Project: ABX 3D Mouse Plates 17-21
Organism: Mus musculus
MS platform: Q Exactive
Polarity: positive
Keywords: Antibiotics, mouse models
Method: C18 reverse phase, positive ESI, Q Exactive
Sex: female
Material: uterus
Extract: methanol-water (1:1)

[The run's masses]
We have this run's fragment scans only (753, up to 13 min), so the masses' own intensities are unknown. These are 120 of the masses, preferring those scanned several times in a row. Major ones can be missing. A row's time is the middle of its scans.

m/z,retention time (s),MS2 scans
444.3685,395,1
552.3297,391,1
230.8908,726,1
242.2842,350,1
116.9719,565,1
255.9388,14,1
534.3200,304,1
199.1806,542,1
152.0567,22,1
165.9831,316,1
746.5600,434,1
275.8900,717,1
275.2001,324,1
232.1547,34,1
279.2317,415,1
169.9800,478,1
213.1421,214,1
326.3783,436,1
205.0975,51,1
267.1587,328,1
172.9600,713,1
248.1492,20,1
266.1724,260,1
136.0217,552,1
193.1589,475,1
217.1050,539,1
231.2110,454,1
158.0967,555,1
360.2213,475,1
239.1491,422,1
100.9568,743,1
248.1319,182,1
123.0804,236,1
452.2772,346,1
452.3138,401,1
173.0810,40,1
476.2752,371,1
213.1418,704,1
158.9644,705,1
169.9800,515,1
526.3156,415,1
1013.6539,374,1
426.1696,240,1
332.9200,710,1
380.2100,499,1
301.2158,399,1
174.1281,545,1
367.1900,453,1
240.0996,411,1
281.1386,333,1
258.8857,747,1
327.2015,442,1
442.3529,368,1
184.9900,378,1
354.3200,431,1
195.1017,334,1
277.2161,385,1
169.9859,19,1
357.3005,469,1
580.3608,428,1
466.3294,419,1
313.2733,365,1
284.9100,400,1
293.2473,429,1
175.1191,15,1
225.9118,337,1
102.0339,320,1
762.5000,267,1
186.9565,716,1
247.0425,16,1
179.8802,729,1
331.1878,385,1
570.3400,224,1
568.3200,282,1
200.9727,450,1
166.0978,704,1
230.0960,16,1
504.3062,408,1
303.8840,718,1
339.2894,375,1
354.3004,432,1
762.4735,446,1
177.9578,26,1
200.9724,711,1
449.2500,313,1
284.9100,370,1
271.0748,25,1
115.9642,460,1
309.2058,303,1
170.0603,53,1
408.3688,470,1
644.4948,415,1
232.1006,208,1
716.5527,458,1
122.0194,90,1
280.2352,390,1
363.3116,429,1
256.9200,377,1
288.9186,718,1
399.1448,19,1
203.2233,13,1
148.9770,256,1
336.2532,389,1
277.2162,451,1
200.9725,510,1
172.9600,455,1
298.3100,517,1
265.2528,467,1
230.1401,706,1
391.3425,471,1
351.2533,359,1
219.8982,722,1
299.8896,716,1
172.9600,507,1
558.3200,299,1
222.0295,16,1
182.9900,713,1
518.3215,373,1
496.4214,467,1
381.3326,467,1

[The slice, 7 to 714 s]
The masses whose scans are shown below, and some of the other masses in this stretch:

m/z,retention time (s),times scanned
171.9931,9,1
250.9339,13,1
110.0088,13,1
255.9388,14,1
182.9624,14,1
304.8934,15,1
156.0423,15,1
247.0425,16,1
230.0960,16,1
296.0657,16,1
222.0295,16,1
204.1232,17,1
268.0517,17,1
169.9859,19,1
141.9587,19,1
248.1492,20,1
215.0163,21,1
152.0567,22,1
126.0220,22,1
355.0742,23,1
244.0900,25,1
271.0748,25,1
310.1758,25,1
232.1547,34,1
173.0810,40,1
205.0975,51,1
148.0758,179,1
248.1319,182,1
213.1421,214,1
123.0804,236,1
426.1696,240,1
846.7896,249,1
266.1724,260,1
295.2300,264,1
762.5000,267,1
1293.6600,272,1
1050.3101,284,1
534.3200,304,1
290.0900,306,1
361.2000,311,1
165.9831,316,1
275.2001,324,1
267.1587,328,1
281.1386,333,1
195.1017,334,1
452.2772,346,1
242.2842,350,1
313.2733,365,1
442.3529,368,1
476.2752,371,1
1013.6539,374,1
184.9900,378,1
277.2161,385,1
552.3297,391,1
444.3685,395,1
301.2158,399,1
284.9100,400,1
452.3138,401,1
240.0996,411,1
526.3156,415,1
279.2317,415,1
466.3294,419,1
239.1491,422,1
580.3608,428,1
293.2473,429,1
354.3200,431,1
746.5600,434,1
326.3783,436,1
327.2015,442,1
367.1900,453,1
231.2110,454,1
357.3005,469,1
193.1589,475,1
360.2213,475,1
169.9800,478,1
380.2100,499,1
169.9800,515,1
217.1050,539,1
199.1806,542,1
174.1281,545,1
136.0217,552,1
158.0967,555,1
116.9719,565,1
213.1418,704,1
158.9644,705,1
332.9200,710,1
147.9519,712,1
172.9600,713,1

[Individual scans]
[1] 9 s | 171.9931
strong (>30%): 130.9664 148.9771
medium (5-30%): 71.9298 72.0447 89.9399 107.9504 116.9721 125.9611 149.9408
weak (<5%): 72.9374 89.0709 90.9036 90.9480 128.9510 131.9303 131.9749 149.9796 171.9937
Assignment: Reads as inorganic or metal-containing ion. (p = 0.80)

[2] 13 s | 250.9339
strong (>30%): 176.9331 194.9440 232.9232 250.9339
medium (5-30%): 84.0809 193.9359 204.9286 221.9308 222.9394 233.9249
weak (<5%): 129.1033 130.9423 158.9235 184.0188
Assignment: Reads as inorganic or metal-containing ion. (p = 0.80)

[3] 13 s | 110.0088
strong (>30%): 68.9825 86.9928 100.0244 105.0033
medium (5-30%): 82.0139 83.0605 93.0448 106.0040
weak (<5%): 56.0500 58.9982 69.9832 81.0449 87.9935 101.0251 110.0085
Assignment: Reads as magnesium adduct ion (MgC3H4NO2+). (p = 0.96)

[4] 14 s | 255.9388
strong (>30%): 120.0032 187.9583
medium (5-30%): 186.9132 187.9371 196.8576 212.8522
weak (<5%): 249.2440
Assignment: Reads as inorganic or metal-containing ion. A better scan would help confirm this. (p = 0.78)

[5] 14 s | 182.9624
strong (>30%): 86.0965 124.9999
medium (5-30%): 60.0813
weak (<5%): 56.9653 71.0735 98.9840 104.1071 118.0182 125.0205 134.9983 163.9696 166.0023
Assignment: Not annotated.

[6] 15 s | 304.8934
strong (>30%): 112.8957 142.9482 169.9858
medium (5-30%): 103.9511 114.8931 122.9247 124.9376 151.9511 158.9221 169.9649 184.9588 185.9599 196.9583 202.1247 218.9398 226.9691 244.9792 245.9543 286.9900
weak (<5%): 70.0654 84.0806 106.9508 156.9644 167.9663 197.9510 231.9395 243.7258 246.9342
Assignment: Reads as inorganic or metal-containing ion. (p = 0.80)

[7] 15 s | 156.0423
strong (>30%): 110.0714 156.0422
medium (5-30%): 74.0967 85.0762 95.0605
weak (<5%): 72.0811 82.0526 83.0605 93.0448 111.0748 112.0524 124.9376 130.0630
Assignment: Reads as inorganic or metal-containing ion. A better scan would help confirm this. (p = 0.78)

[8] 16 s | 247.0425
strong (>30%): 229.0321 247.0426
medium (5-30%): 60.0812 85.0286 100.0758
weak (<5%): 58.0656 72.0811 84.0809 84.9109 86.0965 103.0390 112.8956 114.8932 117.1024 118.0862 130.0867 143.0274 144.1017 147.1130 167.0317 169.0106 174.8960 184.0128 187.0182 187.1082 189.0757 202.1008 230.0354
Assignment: C7H12NaO8+; most likely C7H12O8 as [M+Na]+. No structure assigned. (p = 0.74).
Structure candidates for C7H12O8 [M+Na]+, most likely first: 2,3-dihydroxy-3-(3,4,5-trihydroxyoxolan-2-yl)propanoic acid, O=C(O)C(O)C(O)C1OC(O)C(O)C1O: 0.09; O=C(O)OCC1OC(O)C(O)C(O)C1O: 0.04; 2,3,4,5,6-pentahydroxy-7-oxoheptanoic acid, O=CC(O)C(O)C(O)C(O)C(O)C(=O)O: 0.03; something else: 0.84
Peak assignments: 85.0286 = C4H5O2+; 103.0390 = C4H7O3+; 229.0321 = C7H10NaO7+ loss of H2O; 247.0426 = C7H12NaO8+ (precursor)

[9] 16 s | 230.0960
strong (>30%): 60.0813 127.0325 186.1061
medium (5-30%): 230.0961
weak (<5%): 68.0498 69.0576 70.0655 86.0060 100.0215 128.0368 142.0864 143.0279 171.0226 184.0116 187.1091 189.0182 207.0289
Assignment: Neutral formula C9H15N3O2S ([M+H]+); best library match Ergothioneine, SMILES C[N+](C)(C)C(Cc1c[nH]c(=S)[nH]1)C(=O)[O-]. Compound class: Carboxylic acids and derivatives.
Peak assignments: 60.0813 = C3H10N+ protonated trimethylamine; 68.0498 = C4H6N+; 86.0060 = C3H4NS+; 100.0215 = C4H6NS+; 127.0325 = C5H7N2S+; 143.0279 = C5H7N2OS+ loss of C4H9NO; 171.0226 = C6H7N2O2S+ loss of C3H9N; 186.1061 = C8H16N3S+ loss of CO2; 230.0961 = C9H16N3O2S+ (precursor)

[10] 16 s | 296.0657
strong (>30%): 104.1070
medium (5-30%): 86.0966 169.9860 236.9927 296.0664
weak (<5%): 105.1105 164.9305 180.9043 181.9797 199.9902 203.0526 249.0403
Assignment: [M+K]+ of C8H20NO6P, probably Glycero-3-phosphocholine, C[N+](C)(C)CCOP(=O)([O-])OCC(O)CO. (p = 0.82). Likely class: Glycerophospholipids.
Structure candidates for C8H20NO6P [M+K]+, most likely first: Glycero-3-phosphocholine, C[N+](C)(C)CCOP(=O)([O-])OCC(O)CO: 0.82; something else: 0.18
Peak assignments: 86.0966 = C5H12N+; 104.1070 = C5H14NO+ choline; 236.9927 = C5H11KO6P+ loss of C3H9N; 296.0664 = C8H20KNO6P+ (precursor)

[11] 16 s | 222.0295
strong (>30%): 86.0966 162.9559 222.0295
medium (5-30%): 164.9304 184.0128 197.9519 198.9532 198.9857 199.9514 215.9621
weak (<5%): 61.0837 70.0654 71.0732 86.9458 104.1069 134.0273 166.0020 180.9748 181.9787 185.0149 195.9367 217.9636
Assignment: [M+K]+ of C5H14NO4P; best candidate, uncertain: Phosphocholine, C[N+](C)(C)CCOP(=O)([O-])O. (p = 0.63). Likely class: Organic phosphoric acids and derivatives.
Structure candidates for C5H14NO4P [M+K]+, most likely first: Phosphocholine, C[N+](C)(C)CCOP(=O)([O-])O: 0.63; something else: 0.37
Peak assignments: 86.0966 = C5H12N+; 104.1069 = C5H14NO+; 162.9559 = C2H5KO4P+ loss of C3H9N; 222.0295 = C5H14KNO4P+ (precursor)

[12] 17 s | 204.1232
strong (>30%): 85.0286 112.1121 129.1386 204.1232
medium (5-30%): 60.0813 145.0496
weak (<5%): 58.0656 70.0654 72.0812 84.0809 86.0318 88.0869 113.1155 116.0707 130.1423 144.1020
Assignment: Tentatively Acetylcarnitine, CC(=O)OC(CC(=O)O)C[N+](C)(C)C or a related isomer (C9H18NO4, [M]+). (p = 0.70).
Peak assignments: 60.0813 = C3H10N+; 85.0286 = C4H5O2+; 112.1121 = C7H14N+ loss of C2H4O4; 145.0496 = C6H9O4+ loss of C3H9N; 204.1232 = C9H18NO4+ (precursor)

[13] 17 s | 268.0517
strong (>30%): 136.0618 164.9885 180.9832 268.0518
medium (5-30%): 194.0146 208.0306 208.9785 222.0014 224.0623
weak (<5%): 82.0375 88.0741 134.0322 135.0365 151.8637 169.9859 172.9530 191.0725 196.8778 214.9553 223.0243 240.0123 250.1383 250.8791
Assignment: Comes out with scan 9, and the two masses fit one molecule, C9H15N3O2S, as [M+H]+ there and [M+K]+ here. [M+K]+ of C9H15N3O2S, probably Ergothioneine, C[N+](C)(C)C(Cc1cnc([S-])[nH]1)C(=O)O. (p = 0.72). Likely class: Carboxylic acids and derivatives. Another ion of the same compound would help confirm this.
Peak assignments: 164.9885 = C5H6KN2S+; 180.9832 = C5H6KN2OS+ loss of C4H9NO; 194.0146 = C6H9KN3S+ loss of C3H6O2; 208.0306 = C7H11KN3S+ loss of C2H4O2; 208.9785 = C6H6KN2O2S+ loss of C3H9N; 224.0623 = C8H15KN3S+ loss of CO2; 268.0518 = C9H15KN3O2S+ (precursor)

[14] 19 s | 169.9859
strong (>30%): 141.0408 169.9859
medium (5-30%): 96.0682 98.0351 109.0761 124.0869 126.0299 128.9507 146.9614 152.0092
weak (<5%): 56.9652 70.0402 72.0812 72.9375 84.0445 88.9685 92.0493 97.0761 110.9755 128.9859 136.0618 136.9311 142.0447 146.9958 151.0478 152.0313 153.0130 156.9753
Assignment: Reads as inorganic or metal-containing ion. A better scan would help confirm this. (p = 0.78)

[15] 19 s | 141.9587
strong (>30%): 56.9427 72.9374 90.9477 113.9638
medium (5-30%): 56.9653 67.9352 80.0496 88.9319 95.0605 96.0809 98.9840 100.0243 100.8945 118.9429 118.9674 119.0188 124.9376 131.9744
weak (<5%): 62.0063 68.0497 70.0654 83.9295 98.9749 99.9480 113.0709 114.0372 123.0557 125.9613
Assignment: Reads as inorganic or metal-containing ion. (p = 0.80)

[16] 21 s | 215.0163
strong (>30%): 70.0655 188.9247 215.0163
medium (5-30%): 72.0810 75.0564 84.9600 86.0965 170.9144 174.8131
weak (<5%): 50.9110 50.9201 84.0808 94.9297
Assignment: Reads as inorganic or metal-containing ion. A better scan would help confirm this. (p = 0.78)

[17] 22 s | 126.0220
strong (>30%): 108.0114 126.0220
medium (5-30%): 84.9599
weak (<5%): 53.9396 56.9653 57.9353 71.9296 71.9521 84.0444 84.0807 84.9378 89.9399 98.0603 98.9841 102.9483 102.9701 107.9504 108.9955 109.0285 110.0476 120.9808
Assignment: [M+H]+ of C2H7NO3S: Taurine, NCCS(=O)(=O)O. (p = 0.94). Likely class: Organic sulfonic acids and derivatives.
Structure candidates for C2H7NO3S [M+H]+, most likely first: Taurine, NCCS(=O)(=O)O: 0.94; something else: 0.06
Peak assignments: 108.0114 = C2H6NO2S+ loss of H2O; 108.9955 = C2H5O3S+ loss of NH3; 126.0220 = C2H8NO3S+ (precursor)

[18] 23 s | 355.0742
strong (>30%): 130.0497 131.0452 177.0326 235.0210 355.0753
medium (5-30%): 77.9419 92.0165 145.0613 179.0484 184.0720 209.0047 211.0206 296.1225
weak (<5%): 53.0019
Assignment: Likely Cys-Gly disulfide, NC(CSSCC(N)C(=O)NCC(=O)O)C(=O)NCC(=O)O or a close isomer (C10H18N4O6S2, [M+H]+). (p = 0.72). Likely class: Carboxylic acids and derivatives.
Peak assignments: 53.0019 = C3HO+; 92.0165 = C2H6NOS+; 130.0497 = C5H8NO3+; 131.0452 = C4H7N2O3+; 145.0613 = C5H9N2O3+; 177.0326 = C5H9N2O3S+; 179.0484 = C5H11N2O3S+; 184.0720 = C7H10N3O3+; 209.0047 = C5H9N2O3S2+; 211.0206 = C5H11N2O3S2+; 235.0210 = C7H11N2O3S2+; 355.0753 = C10H19N4O6S2+ (precursor)

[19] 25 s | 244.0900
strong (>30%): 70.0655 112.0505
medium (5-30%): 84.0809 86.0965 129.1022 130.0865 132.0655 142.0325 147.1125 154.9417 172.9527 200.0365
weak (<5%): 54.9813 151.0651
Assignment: Small ions: 147.1125 C6H15N2O2+, 132.0655 C5H10NO3+.

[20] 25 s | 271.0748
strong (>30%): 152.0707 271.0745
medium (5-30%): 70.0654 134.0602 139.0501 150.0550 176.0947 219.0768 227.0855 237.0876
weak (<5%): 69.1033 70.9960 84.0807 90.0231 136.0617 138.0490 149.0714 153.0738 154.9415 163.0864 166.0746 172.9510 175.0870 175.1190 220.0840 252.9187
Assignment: [M+H]+ of C11H14N2O4S; best candidate, uncertain: Cc1ncc(CO)c(C2NC(C(=O)O)CS2)c1O. (p = 0.54).
Structure candidates for C11H14N2O4S [M+H]+, most likely first: Cc1ncc(CO)c(C2NC(C(=O)O)CS2)c1O: 0.54; Cc1ncc(CO)c(C=NC(CS)C(=O)O)c1O (in silico): 0.07; something else: 0.39
Peak assignments: 70.0654 = C4H8N+; 134.0602 = C8H8NO+; 139.0501 = C6H7N2O2+; 150.0550 = C8H8NO2+; 152.0707 = C8H10NO2+; 176.0947 = C10H12N2O+•; 219.0768 = C11H11N2O3+; 227.0855 = C10H15N2O2S+ loss of CO2; 237.0876 = C11H13N2O4+ loss of H2S; 271.0745 = C11H15N2O4S+ (precursor)

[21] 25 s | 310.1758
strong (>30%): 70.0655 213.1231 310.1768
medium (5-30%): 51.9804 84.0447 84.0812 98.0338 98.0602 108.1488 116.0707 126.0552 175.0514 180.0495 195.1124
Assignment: Likely Pro-Pro-Pro, O=C(O)C1CCCN1C(=O)C1CCCN1C(=O)C1CCCN1 or a close isomer (C15H23N3O4, [M+H]+). (p = 0.78). Likely class: Polypeptides.
Peak assignments: 70.0655 = C4H8N+; 84.0447 = C4H6NO+; 84.0812 = C5H10N+; 98.0602 = C5H8NO+; 116.0707 = C5H10NO2+; 126.0552 = C6H8NO2+; 195.1124 = C10H15N2O2+; 213.1231 = C10H17N2O3+ loss of C5H7NO; 310.1768 = C15H24N3O4+ (precursor)

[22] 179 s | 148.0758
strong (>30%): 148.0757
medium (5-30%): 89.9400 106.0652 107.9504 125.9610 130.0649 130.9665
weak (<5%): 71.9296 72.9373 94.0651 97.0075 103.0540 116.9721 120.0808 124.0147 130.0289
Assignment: Ion formula C9H10NO+; adduct and structure open.

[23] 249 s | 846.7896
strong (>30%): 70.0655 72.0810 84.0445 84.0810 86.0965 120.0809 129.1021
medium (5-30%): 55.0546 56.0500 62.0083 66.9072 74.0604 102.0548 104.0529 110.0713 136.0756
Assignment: Small ions: 136.0756 C8H10NO+, 129.1021 C6H13N2O+, 120.0809 C8H10N+, 110.0713 C5H8N3+, 102.0548 C4H8NO2+, 86.0965 C5H12N+, 84.0810 C5H10N+, 84.0445 C4H6NO+, 74.0604 C3H8NO+, 72.0810 C4H10N+, 70.0655 C4H8N+, 56.0500 C3H6N+, 55.0546 C4H7+.

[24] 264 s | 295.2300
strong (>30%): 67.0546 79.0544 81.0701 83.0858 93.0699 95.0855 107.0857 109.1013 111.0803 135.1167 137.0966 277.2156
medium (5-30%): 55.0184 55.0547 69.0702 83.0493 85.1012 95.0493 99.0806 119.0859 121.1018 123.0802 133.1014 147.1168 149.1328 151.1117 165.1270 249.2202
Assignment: Small ions: 95.0855 C7H11+, 95.0493 C6H7O+, 93.0699 C7H9+, 85.1012 C6H13+, 83.0858 C6H11+, 83.0493 C5H7O+, 81.0701 C6H9+, 79.0544 C6H7+, 69.0702 C5H9+, 67.0546 C5H7+, 55.0547 C4H7+, 55.0184 C3H3O+.

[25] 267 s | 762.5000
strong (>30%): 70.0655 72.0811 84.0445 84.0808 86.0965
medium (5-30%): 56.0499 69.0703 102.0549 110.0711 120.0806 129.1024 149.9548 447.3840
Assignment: Small ions: 129.1024 C6H13N2O+, 120.0806 C8H10N+, 110.0711 C5H8N3+, 102.0549 C4H8NO2+, 86.0965 C5H12N+, 84.0808 C5H10N+, 84.0445 C4H6NO+, 72.0811 C4H10N+, 70.0655 C4H8N+, 69.0703 C5H9+, 56.0499 C3H6N+.

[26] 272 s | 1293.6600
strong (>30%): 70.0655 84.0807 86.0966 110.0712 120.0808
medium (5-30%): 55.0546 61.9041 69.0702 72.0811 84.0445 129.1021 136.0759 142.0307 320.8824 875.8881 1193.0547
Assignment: Small ions: 136.0759 C8H10NO+, 129.1021 C6H13N2O+, 120.0808 C8H10N+, 110.0712 C5H8N3+, 86.0966 C5H12N+, 84.0807 C5H10N+, 84.0445 C4H6NO+, 72.0811 C4H10N+, 70.0655 C4H8N+, 69.0702 C5H9+, 55.0546 C4H7+.

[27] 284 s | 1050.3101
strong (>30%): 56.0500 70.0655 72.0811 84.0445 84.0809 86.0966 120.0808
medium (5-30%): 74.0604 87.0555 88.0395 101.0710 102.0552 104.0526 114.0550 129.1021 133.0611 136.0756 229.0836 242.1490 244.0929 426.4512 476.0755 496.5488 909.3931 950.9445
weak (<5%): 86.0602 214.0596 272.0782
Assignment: Small ions: 136.0756 C8H10NO+, 129.1021 C6H13N2O+, 120.0808 C8H10N+, 114.0550 C5H8NO2+, 102.0552 C4H8NO2+, 101.0710 C4H9N2O+, 88.0395 C3H6NO2+, 87.0555 C3H7N2O+, 86.0966 C5H12N+, 84.0809 C5H10N+, 84.0445 C4H6NO+, 74.0604 C3H8NO+, 72.0811 C4H10N+, 70.0655 C4H8N+, 56.0500 C3H6N+.

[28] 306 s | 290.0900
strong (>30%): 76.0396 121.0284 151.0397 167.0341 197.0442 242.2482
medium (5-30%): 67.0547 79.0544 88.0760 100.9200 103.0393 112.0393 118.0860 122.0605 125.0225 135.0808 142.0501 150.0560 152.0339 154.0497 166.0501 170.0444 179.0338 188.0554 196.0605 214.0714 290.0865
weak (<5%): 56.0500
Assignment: Small ions: 154.0497 C7H8NO3+, 152.0339 C7H6NO3+, 142.0501 C6H8NO3+, 135.0808 C9H11O+, 122.0605 C7H8NO+, 118.0860 C5H12NO2+, 112.0393 C5H6NO2+, 103.0393 C4H7O3+, 88.0760 C4H10NO+, 79.0544 C6H7+, 76.0396 C2H6NO2+, 67.0547 C5H7+.

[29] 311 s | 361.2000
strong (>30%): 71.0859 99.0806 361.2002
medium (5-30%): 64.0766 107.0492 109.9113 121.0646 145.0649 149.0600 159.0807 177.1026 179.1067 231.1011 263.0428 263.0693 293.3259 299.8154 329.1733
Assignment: Ranked ion formulas (unconfirmed): C21H29O5+, score 0.12. Losses from the precursor: CH4O to 329.1733. Small ions: 121.0646 C8H9O+, 107.0492 C7H7O+, 99.0806 C6H11O+, 71.0859 C5H11+.

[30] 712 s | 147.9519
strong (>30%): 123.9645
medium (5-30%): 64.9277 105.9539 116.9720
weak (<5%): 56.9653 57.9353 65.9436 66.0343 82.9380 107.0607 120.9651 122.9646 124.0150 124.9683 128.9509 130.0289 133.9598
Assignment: Reads as inorganic or metal-containing ion. (p = 0.80)

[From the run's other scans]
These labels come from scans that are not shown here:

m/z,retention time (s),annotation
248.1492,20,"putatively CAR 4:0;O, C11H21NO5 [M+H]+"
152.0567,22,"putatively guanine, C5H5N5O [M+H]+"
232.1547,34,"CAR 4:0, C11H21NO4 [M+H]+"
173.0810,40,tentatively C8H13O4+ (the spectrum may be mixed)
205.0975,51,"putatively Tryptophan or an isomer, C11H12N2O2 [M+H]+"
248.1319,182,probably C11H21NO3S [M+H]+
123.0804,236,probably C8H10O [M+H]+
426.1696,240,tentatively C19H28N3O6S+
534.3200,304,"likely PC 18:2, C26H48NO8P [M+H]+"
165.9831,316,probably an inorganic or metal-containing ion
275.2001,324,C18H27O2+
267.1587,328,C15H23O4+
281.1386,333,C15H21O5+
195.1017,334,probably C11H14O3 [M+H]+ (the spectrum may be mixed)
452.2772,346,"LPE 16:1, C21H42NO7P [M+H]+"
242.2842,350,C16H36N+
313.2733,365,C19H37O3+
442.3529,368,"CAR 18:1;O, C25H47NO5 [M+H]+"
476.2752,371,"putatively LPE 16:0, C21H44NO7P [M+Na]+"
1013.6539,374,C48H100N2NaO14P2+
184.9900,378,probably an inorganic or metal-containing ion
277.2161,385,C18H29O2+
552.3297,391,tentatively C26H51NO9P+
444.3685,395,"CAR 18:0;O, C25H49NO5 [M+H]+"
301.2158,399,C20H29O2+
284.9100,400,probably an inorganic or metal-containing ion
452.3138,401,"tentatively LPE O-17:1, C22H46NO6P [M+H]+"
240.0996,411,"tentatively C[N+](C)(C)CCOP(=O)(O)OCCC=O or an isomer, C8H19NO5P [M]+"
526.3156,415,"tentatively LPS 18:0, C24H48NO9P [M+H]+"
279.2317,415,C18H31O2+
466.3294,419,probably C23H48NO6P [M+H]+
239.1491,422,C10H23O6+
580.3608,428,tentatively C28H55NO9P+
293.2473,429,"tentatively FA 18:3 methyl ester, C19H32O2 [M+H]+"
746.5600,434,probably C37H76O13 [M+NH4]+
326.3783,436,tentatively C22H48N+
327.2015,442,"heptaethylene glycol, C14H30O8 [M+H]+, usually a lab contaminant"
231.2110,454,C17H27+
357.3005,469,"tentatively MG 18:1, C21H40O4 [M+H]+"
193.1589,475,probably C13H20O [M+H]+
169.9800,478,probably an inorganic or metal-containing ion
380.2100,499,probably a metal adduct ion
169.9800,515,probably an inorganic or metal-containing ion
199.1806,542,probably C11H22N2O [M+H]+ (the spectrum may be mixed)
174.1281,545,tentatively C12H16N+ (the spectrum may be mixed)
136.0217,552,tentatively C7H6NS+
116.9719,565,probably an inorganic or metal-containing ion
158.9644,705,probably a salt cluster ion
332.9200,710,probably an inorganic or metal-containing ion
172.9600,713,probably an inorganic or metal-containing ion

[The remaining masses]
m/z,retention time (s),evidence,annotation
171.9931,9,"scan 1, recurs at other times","probably an inorganic or metal-containing ion (perhaps background, or a peak's tail)"
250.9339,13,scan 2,probably an inorganic or metal-containing ion
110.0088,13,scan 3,probably a magnesium adduct ion
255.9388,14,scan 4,probably an inorganic or metal-containing ion
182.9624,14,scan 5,no label
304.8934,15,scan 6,probably an inorganic or metal-containing ion
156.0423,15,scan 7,probably an inorganic or metal-containing ion
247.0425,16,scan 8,probably C7H12O8 [M+Na]+
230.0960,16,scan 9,"putatively Ergothioneine, C9H15N3O2S [M+H]+"
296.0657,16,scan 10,"likely Glycero-3-phosphocholine, C8H20NO6P [M+K]+"
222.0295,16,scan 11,"tentatively Phosphocholine, C5H14NO4P [M+K]+"
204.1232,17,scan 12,"tentatively Acetylcarnitine or an isomer, C9H18NO4 [M]+"
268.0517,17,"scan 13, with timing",probably [M+K]+ of the molecule that gives 230.0960 (putatively Ergothioneine)
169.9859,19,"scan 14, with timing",probably [M+2Na-H]+ of the molecule that gives 126.0220 (Taurine)
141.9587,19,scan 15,probably an inorganic or metal-containing ion
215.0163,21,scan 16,probably an inorganic or metal-containing ion
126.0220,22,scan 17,"Taurine, C2H7NO3S [M+H]+"
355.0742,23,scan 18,"likely Cys-Gly disulfide or an isomer, C10H18N4O6S2 [M+H]+"
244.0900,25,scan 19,no label
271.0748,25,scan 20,"tentatively Cc1ncc(CO)c(C2NC(C(=O)O)CS2)c1O, C11H14N2O4S [M+H]+"
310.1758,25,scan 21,"likely Pro-Pro-Pro or an isomer, C15H23N3O4 [M+H]+"
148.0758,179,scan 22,probably C9H10NO+
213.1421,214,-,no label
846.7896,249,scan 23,no label
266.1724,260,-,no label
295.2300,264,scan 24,no label
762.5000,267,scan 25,no label
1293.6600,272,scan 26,no label
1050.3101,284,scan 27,no label
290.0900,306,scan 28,no label
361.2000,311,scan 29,no label
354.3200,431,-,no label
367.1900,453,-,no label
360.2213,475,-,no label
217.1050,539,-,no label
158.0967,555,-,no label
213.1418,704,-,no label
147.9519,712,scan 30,probably an inorganic or metal-containing ion

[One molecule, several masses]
- At 16 s, 2 masses probably come from one molecule, putatively Ergothioneine (C9H15N3O2S): 230.0960 [M+H]+ and 268.0517 [M+K]+.
- At 22 s, 2 masses probably come from one molecule, Taurine (C2H7NO3S): 126.0220 [M+H]+ and 169.9859 [M+2Na-H]+.